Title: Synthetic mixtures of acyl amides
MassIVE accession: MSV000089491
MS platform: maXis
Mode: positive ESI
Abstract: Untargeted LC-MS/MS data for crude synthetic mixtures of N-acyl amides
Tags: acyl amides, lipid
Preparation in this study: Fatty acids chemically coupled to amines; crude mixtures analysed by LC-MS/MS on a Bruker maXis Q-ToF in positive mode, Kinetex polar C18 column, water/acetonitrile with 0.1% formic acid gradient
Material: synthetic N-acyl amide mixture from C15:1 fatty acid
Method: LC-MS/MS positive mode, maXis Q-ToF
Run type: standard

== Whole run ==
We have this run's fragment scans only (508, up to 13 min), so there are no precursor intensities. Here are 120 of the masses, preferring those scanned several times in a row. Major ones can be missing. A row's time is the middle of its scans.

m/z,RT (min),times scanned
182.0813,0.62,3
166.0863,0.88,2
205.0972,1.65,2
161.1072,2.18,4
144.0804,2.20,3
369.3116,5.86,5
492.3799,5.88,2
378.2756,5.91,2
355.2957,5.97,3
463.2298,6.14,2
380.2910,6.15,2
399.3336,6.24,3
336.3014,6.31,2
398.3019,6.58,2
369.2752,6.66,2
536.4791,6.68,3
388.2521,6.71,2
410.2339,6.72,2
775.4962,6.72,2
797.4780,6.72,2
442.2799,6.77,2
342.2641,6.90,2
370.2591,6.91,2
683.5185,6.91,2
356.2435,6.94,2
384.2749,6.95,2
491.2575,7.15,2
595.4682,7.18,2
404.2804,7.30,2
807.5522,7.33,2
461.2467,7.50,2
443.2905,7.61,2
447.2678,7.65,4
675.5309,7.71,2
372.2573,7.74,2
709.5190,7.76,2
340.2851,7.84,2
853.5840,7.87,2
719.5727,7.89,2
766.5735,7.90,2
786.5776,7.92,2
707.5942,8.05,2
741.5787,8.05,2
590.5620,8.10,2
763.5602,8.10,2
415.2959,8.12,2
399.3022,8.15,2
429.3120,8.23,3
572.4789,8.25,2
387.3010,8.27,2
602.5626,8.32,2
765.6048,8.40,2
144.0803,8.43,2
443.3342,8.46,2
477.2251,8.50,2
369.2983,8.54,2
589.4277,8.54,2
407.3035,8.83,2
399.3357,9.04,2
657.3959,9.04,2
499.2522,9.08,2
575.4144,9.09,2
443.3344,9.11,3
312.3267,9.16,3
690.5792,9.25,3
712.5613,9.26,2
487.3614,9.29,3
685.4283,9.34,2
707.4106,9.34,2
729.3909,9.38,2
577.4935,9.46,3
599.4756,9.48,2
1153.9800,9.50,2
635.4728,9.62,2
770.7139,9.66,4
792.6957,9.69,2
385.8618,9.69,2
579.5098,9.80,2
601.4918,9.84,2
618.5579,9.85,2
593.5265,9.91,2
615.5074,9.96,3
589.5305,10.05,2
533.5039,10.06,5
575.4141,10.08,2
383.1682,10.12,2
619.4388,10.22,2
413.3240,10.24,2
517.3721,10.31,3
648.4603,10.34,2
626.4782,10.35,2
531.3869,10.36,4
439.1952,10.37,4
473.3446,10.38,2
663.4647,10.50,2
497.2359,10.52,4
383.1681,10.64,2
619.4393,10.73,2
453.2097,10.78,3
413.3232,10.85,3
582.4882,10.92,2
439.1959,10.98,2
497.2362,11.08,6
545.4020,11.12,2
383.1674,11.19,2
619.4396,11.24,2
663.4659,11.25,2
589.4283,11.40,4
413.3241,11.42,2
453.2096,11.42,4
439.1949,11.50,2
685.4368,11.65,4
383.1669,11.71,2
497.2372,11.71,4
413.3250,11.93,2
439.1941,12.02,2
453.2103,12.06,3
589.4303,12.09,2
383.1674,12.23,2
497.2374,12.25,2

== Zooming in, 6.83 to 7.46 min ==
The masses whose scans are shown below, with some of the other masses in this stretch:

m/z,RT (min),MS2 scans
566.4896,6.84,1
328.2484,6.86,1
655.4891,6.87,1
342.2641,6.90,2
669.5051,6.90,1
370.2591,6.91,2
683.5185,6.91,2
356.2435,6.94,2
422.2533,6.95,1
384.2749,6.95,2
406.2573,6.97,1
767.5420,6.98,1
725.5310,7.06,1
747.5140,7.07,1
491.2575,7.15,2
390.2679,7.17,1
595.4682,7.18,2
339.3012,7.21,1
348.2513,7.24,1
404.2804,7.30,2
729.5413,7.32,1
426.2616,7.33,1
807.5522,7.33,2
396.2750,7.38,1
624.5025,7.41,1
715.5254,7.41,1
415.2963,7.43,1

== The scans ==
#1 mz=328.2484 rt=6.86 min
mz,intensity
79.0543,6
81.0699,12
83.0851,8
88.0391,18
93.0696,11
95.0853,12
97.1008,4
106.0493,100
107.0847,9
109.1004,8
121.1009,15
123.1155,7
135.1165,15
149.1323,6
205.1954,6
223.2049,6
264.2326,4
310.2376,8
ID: Composition C18H34NO4+; not identified further. Class: Carboxylic acids and derivatives.
Assigned peaks:
  79.0543 C6H7+
  81.0699 C6H9+
  83.0851 C6H11+
  88.0391 C3H6NO2+
  93.0696 C7H9+
  95.0853 C7H11+
  106.0493 C3H8NO3+
  107.0847 C8H11+
  109.1004 C8H13+
  121.1009 C9H13+
  135.1165 C10H15+
  149.1323 C11H17+
  205.1954 C15H25+
  223.2049 C15H27O+
  264.2326 C17H30NO+ loss of CH2O2 + H2O
  310.2376 C18H32NO3+ loss of H2O

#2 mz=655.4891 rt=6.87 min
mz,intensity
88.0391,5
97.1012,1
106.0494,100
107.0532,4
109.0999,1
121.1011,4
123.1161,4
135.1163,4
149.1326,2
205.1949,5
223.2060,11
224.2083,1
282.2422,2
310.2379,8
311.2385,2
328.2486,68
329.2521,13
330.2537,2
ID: Composition C36H67N2O8+; not identified further. A better scan would help confirm this.
Assigned peaks:
  88.0391 C3H6NO2+
  106.0494 C3H8NO3+
  205.1949 C15H25+
  223.2060 C15H27O+
  310.2379 C18H32NO3+
  328.2486 C18H34NO4+

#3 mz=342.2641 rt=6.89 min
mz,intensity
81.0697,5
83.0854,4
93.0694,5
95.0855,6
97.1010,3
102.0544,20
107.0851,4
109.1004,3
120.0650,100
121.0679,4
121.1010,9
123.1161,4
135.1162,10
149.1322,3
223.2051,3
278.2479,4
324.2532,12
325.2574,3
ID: Composition C19H36NO4+; not identified further.
Assigned peaks:
  81.0697 C6H9+
  93.0694 C7H9+
  95.0855 C7H11+
  102.0544 C4H8NO2+
  107.0851 C8H11+
  120.0650 C4H10NO3+
  121.1010 C9H13+
  135.1162 C10H15+
  278.2479 C18H32NO+ loss of CH2O2 + H2O
  324.2532 C19H34NO3+ loss of H2O

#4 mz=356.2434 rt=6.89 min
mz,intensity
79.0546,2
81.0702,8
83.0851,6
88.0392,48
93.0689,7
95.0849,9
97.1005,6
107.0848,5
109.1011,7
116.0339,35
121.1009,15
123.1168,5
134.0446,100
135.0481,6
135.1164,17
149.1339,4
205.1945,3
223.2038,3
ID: C19H34NO5+; most likely C19H33NO5 as [M+H]+. No structure assigned. Class: Carboxylic acids and derivatives.
Assigned peaks:
  81.0702 C6H9+
  83.0851 C6H11+
  88.0392 C3H6NO2+
  93.0689 C7H9+
  95.0849 C7H11+
  97.1005 C7H13+
  107.0848 C8H11+
  109.1011 C8H13+
  116.0339 C4H6NO3+
  121.1009 C9H13+
  123.1168 C9H15+
  134.0446 C4H8NO4+
  135.1164 C10H15+

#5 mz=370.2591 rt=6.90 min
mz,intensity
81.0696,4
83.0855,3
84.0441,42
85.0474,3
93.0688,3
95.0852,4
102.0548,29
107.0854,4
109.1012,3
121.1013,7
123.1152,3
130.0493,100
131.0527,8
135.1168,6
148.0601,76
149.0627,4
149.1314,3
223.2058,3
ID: C20H36NO5+; most likely C20H35NO5 as [M+H]+. No structure assigned. Class: Carboxylic acids and derivatives.
Assigned peaks:
  81.0696 C6H9+
  84.0441 C4H6NO+
  102.0548 C4H8NO2+
  121.1013 C9H13+
  130.0493 C5H8NO3+
  135.1168 C10H15+
  148.0601 C5H10NO4+

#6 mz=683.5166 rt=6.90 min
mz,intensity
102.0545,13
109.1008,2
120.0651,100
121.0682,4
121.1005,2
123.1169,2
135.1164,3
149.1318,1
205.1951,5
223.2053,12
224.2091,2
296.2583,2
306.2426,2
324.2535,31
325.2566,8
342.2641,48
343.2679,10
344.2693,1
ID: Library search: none. No confident formula. Fragments with one fitting formula: 120.0651 C4H10NO3+, 102.0545 C4H8NO2+.

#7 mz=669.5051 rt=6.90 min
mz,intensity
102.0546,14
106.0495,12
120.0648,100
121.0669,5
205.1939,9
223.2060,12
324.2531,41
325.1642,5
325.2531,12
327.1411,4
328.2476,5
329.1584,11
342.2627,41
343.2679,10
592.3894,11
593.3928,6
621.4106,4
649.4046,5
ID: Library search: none. No confident formula. Fragments with one fitting formula: 120.0648 C4H10NO3+, 106.0495 C3H8NO3+, 102.0546 C4H8NO2+.

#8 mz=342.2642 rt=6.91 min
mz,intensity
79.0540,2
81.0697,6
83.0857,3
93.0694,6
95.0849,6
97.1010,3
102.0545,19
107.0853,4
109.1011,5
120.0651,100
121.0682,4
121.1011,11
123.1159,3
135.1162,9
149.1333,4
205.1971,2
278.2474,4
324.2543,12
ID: Composition C19H36NO4+; not identified further. Class: Carboxylic acids and derivatives.
Assigned peaks:
  81.0697 C6H9+
  93.0694 C7H9+
  95.0849 C7H11+
  102.0545 C4H8NO2+
  107.0853 C8H11+
  109.1011 C8H13+
  120.0651 C4H10NO3+
  121.1011 C9H13+
  135.1162 C10H15+
  278.2474 C18H32NO+ loss of CH2O2 + H2O

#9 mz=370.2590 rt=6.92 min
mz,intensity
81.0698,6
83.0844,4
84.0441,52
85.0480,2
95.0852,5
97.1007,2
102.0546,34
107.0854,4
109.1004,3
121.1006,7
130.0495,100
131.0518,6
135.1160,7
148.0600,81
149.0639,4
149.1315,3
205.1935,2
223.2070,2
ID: C20H36NO5+; most likely C20H35NO5 as [M+H]+. No structure assigned. Class: Carboxylic acids and derivatives.
Assigned peaks:
  81.0698 C6H9+
  84.0441 C4H6NO+
  95.0852 C7H11+
  102.0546 C4H8NO2+
  107.0854 C8H11+
  121.1006 C9H13+
  130.0495 C5H8NO3+
  135.1160 C10H15+
  148.0600 C5H10NO4+

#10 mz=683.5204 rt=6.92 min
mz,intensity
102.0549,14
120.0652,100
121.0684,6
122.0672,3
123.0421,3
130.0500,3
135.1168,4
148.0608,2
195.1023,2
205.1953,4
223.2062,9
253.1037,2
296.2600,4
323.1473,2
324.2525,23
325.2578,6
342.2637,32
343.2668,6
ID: Tentatively the lipid FA 15:1 amide of threonine (C19H35NO4, [2M+H]+). This ion alone may not settle the call.
Assigned peaks:
  102.0549 C4H8NO2+
  120.0652 C4H10NO3+
  324.2525 C19H34NO3+
  342.2637 C19H36NO4+

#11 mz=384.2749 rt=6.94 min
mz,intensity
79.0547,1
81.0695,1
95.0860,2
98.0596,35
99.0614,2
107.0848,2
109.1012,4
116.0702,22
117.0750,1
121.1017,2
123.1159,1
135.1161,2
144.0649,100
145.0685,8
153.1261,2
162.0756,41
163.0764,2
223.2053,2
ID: Composition C21H38NO5+; not identified further. Class: Fatty Acyls.
Assigned peaks:
  98.0596 C5H8NO+
  116.0702 C5H10NO2+
  144.0649 C6H10NO3+
  162.0756 C6H12NO4+

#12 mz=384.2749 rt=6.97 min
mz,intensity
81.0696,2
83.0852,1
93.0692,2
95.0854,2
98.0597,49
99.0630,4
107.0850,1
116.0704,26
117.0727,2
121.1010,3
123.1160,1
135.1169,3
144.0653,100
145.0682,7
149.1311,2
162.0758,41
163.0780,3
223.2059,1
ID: Composition C21H38NO5+; not identified further. Class: Fatty Acyls.
Assigned peaks:
  98.0597 C5H8NO+
  116.0704 C5H10NO2+
  144.0653 C6H10NO3+
  162.0758 C6H12NO4+

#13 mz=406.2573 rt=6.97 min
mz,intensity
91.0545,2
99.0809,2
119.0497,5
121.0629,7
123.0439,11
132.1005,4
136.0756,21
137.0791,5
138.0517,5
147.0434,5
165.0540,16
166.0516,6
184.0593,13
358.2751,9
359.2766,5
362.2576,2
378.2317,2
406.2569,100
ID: C21H37NNaO5+; most likely C21H37NO5 as [M+Na]+. No structure assigned. Class: Fatty Acyls. This ion alone may not settle the call.
Assigned peaks:
  91.0545 C7H7+
  99.0809 C6H11O+
  119.0497 C8H7O+
  121.0629 C6H10NaO+
  136.0756 C8H10NO+
  138.0517 C5H9NNaO2+
  147.0434 C9H7O2+
  165.0540 C9H9O3+
  184.0593 C8H10NO4+
  406.2569 C21H37NNaO5+ precursor

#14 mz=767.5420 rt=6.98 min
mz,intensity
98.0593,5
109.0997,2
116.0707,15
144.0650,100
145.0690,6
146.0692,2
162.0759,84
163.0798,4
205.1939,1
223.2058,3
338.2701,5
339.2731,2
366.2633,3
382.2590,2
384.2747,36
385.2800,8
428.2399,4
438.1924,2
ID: Elutes with scan 13, and together they fit one molecule, C21H37NO5, as [M+Na]+ there and [2M+H]+ here. That would make the ion C42H75N2O10+.
Assigned peaks:
  98.0593 C5H8NO+
  116.0707 C5H10NO2+
  144.0650 C6H10NO3+
  162.0759 C6H12NO4+
  384.2747 C21H38NO5+

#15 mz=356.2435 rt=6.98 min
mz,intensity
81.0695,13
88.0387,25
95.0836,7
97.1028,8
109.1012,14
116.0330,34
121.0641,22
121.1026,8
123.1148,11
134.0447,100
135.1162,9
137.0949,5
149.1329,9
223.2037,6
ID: C19H34NO5+; most likely C19H33NO5 as [M+H]+. No structure assigned. Class: Carboxylic acids and derivatives.
Assigned peaks:
  81.0695 C6H9+
  88.0387 C3H6NO2+
  109.1012 C8H13+
  116.0330 C4H6NO3+
  121.0641 C8H9O+
  134.0447 C4H8NO4+
  135.1162 C10H15+
  137.0949 C9H13O+
  149.1329 C11H17+

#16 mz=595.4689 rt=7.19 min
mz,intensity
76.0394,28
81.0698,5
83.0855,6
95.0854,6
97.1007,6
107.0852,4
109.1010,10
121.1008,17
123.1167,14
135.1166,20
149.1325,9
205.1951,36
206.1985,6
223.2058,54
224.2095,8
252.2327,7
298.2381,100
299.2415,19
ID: Composition C34H63N2O6+; not identified further.
Assigned peaks:
  76.0394 C2H6NO2+
  81.0698 C6H9+
  83.0855 C6H11+
  95.0854 C7H11+
  97.1007 C7H13+
  107.0852 C8H11+
  109.1010 C8H13+
  121.1008 C9H13+
  123.1167 C9H15+
  135.1166 C10H15+
  149.1325 C11H17+
  205.1951 C15H25+
  223.2058 C15H27O+
  252.2327 C16H30NO+
  298.2381 C17H32NO3+

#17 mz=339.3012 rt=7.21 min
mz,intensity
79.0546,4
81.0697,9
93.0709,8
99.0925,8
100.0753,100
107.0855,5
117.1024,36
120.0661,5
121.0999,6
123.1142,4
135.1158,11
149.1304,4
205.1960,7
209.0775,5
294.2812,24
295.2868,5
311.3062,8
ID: Composition C20H39N2O2+; not identified further.
Assigned peaks:
  79.0546 C6H7+
  81.0697 C6H9+
  100.0753 C5H10NO+
  107.0855 C8H11+
  117.1024 C5H13N2O+
  135.1158 C10H15+
  311.3062 C19H39N2O+ loss of CO

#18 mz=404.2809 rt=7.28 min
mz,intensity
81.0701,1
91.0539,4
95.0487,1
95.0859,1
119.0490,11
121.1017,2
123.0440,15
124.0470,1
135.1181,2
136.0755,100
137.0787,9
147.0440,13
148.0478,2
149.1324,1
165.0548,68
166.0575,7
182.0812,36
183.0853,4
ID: Composition C24H38NO4+; not identified further. Class: Carboxylic acids and derivatives.
Assigned peaks:
  91.0539 C7H7+
  119.0490 C8H7O+
  136.0755 C8H10NO+
  147.0440 C9H7O2+
  165.0548 C9H9O3+
  182.0812 C9H12NO3+

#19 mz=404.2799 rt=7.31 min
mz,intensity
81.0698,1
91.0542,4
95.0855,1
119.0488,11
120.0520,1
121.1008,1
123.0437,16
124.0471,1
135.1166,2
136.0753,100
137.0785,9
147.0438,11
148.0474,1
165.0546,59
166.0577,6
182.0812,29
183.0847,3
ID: Composition C24H38NO4+; not identified further. Class: Carboxylic acids and derivatives.
Assigned peaks:
  91.0542 C7H7+
  119.0488 C8H7O+
  136.0753 C8H10NO+
  147.0438 C9H7O2+
  165.0546 C9H9O3+
  182.0812 C9H12NO3+

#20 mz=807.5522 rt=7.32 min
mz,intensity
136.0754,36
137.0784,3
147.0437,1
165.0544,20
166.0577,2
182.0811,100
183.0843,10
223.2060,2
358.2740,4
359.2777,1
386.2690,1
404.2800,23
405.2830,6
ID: C48H75N2O8+; most likely C24H37NO4 as [2M+H]+. No structure assigned. This ion alone may not settle the call.
Assigned peaks:
  136.0754 C8H10NO+
  165.0544 C9H9O3+
  182.0811 C9H12NO3+
  358.2740 C23H36NO2+
  404.2800 C24H38NO4+

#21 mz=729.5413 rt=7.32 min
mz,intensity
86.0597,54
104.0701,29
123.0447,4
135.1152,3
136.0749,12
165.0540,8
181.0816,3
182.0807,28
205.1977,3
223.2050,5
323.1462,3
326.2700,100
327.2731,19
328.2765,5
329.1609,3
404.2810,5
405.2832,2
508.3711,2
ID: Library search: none. No confident formula. Fragments with one fitting formula: 104.0701 C4H10NO2+, 86.0597 C4H8NO+.

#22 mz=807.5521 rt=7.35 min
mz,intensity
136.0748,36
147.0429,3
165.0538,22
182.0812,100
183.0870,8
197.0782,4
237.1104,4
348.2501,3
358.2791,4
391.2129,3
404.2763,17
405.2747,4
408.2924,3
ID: C48H75N2O8+; most likely C24H37NO4 as [2M+H]+. No structure assigned. This ion alone may not settle the call.
Assigned peaks:
  136.0748 C8H10NO+
  165.0538 C9H9O3+
  182.0812 C9H12NO3+

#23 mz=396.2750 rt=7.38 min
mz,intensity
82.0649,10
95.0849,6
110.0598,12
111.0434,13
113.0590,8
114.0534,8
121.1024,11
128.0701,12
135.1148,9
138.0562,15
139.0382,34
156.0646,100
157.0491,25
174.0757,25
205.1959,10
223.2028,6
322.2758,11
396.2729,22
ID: Composition C22H38NO5+; not identified further.
Assigned peaks:
  82.0649 C5H8N+
  95.0849 C7H11+
  110.0598 C6H8NO+
  111.0434 C6H7O2+
  113.0590 C6H9O2+
  128.0701 C6H10NO2+
  139.0382 C7H7O3+
  156.0646 C7H10NO3+
  157.0491 C7H9O4+
  174.0757 C7H12NO4+
  396.2729 C22H38NO5+ precursor

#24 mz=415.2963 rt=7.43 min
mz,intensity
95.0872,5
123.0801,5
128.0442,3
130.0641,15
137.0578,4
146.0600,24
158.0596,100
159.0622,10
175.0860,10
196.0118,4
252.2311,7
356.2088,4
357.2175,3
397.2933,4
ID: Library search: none. Tentative formulas, best first: C25H39N2O3+, score 0.54. If right, neutral C25H38N2O3, [M+H]+. If C25H39N2O3+: assigned product ions: 252.2311 C16H30NO+, 175.0860 C10H11N2O+, 158.0596 C10H8NO+, 146.0600 C9H8NO+, 130.0641 C9H8N+, 123.0801 C8H11O+.

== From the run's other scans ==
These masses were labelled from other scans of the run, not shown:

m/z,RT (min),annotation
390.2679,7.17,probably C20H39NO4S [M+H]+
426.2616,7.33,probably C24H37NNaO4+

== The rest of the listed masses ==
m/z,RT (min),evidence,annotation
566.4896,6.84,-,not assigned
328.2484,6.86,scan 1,C18H34NO4+
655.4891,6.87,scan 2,probably C36H67N2O8+
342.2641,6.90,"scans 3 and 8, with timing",probably [M+H]+ of the molecule that gives 683.5185 (tentatively FA 15:1 amide of threonine)
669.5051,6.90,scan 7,not assigned
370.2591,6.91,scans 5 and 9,probably C20H35NO5 [M+H]+
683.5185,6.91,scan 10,"tentatively FA 15:1 amide of threonine, C19H35NO4 [2M+H]+"
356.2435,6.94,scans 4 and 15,probably C19H33NO5 [M+H]+
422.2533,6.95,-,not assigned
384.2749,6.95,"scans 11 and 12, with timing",probably [M+H]+ of the molecule that gives 406.2573 (C21H37NO5)
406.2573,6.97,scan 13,probably C21H37NO5 [M+Na]+
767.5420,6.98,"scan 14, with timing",probably [2M+H]+ of the molecule that gives 406.2573 (C21H37NO5)
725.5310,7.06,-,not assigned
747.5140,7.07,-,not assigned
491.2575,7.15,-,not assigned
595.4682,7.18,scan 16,C34H63N2O6+
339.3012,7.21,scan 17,C20H39N2O2+
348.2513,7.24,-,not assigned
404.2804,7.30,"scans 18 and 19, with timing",probably [M+H]+ of the molecule that gives 807.5522 (C24H37NO4)
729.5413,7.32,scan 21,not assigned
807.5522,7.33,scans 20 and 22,probably C24H37NO4 [2M+H]+
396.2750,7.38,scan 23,C22H38NO5+
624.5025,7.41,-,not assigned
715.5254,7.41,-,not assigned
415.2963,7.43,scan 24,not assigned

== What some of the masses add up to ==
- At 6.91 min, 2 masses probably come from one molecule, tentatively FA 15:1 amide of threonine (C19H35NO4): 683.5185 [2M+H]+ and 342.2641 [M+H]+.
- At 6.97 min, 3 masses probably come from one molecule, C21H37NO5: 406.2573 [M+Na]+, 384.2749 [M+H]+ and 767.5420 [2M+H]+.
- At 7.33 min, 2 masses probably come from one molecule, C24H37NO4: 807.5522 [2M+H]+ and 404.2804 [M+H]+.